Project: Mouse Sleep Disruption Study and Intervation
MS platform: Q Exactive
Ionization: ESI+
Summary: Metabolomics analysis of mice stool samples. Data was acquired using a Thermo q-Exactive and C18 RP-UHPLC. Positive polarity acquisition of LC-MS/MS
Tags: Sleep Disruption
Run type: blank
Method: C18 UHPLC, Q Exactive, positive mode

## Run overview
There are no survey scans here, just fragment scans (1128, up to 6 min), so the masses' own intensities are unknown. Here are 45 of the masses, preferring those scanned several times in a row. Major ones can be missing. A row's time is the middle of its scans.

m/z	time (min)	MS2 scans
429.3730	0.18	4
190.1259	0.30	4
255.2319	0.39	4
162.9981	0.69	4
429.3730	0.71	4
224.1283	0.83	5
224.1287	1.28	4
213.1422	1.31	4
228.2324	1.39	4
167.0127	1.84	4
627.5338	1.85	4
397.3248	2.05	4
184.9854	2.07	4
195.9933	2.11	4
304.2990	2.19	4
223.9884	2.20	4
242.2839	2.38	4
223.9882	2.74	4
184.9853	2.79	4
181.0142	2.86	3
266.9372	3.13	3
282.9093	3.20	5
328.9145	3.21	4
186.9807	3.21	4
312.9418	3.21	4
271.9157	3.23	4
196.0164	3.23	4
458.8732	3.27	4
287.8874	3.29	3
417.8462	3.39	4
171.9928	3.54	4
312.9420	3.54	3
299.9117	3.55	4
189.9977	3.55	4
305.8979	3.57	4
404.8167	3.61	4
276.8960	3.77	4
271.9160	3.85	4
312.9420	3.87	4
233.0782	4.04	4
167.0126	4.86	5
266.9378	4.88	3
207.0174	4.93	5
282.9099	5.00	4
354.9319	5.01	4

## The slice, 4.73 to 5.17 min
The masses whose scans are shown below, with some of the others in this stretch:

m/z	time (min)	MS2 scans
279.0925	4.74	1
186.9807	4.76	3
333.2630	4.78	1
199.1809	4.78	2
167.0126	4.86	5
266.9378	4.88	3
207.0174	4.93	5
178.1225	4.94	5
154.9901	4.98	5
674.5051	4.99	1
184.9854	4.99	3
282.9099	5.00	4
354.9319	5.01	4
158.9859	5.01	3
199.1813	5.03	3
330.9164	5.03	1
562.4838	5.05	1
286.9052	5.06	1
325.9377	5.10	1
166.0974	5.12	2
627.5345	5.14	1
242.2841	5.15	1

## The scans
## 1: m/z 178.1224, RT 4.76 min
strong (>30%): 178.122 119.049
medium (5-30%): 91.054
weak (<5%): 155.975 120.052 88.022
The ion is C11H16NO+. This scan alone may not settle the call.
Fragment ions: m/z 178.122 precursor | m/z 119.049 C8H7O+ (loss of C3H9N) | m/z 91.054 C7H7+ (loss of C4H9NO)

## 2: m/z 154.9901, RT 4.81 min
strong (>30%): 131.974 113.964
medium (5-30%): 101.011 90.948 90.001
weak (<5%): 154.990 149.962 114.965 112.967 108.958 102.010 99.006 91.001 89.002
Likely inorganic or metal-containing ion.

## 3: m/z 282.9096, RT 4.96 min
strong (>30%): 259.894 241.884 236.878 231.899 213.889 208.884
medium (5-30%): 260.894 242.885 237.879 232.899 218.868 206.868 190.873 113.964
Likely inorganic or metal-containing ion.

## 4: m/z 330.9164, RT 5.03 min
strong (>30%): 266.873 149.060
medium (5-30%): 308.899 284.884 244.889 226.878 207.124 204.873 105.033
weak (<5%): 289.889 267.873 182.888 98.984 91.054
Likely inorganic or metal-containing ion.

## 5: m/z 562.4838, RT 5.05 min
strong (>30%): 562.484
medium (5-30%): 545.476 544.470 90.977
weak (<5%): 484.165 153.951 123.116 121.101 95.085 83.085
Tentative composition C35H64NO4+.
Fragment ions: m/z 562.484 precursor | m/z 544.470 C35H62NO3+ (loss of H2O) | m/z 123.116 C9H15+ | m/z 121.101 C9H13+ | m/z 95.085 C7H11+ | m/z 83.085 C6H11+

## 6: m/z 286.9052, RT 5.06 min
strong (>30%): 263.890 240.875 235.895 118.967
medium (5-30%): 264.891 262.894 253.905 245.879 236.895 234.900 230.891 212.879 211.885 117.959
Likely inorganic or metal-containing ion.

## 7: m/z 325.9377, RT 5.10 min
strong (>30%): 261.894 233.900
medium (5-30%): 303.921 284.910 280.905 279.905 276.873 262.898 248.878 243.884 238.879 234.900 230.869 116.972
Likely inorganic or metal-containing ion.

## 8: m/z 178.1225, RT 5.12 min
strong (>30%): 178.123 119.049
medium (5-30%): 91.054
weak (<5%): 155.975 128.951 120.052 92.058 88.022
The ion is C11H16NO+. This scan alone may not settle the call.
Fragment ions: m/z 178.123 precursor | m/z 119.049 C8H7O+ (loss of C3H9N) | m/z 91.054 C7H7+ (loss of C4H9NO)

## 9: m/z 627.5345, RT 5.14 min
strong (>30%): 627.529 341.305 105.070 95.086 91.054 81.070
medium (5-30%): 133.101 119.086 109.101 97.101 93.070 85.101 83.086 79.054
Tentative composition C41H71O4+.
Fragment ions: m/z 627.529 precursor | m/z 341.305 C21H41O3+ | m/z 133.101 C10H13+ | m/z 119.086 C9H11+ | m/z 109.101 C8H13+ | m/z 105.070 C8H9+ | m/z 97.101 C7H13+ | m/z 95.086 C7H11+ | m/z 93.070 C7H9+ | m/z 91.054 C7H7+ | m/z 85.101 C6H13+ | m/z 83.086 C6H11+ | m/z 81.070 C6H9+ | m/z 79.054 C6H7+

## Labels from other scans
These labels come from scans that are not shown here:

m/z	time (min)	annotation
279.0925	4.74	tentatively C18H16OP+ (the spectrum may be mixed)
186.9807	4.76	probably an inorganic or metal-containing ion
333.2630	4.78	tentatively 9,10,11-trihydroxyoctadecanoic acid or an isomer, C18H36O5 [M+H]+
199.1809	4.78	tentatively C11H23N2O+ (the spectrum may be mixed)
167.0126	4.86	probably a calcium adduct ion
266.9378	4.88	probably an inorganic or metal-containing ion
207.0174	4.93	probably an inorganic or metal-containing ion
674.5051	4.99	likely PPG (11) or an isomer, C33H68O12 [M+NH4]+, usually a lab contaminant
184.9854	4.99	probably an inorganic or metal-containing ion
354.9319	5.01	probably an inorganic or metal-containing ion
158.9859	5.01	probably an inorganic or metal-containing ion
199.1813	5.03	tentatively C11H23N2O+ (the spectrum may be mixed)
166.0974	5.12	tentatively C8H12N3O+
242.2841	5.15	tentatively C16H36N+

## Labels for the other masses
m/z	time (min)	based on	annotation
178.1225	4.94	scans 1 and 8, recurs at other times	probably C11H16NO+ (perhaps background, or a peak's tail)
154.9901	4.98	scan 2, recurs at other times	probably an inorganic or metal-containing ion (perhaps background, or a peak's tail)
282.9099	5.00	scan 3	probably an inorganic or metal-containing ion
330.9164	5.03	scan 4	probably an inorganic or metal-containing ion
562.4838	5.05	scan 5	tentatively C35H64NO4+
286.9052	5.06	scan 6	probably an inorganic or metal-containing ion
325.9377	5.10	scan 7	probably an inorganic or metal-containing ion
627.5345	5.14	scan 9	tentatively C41H71O4+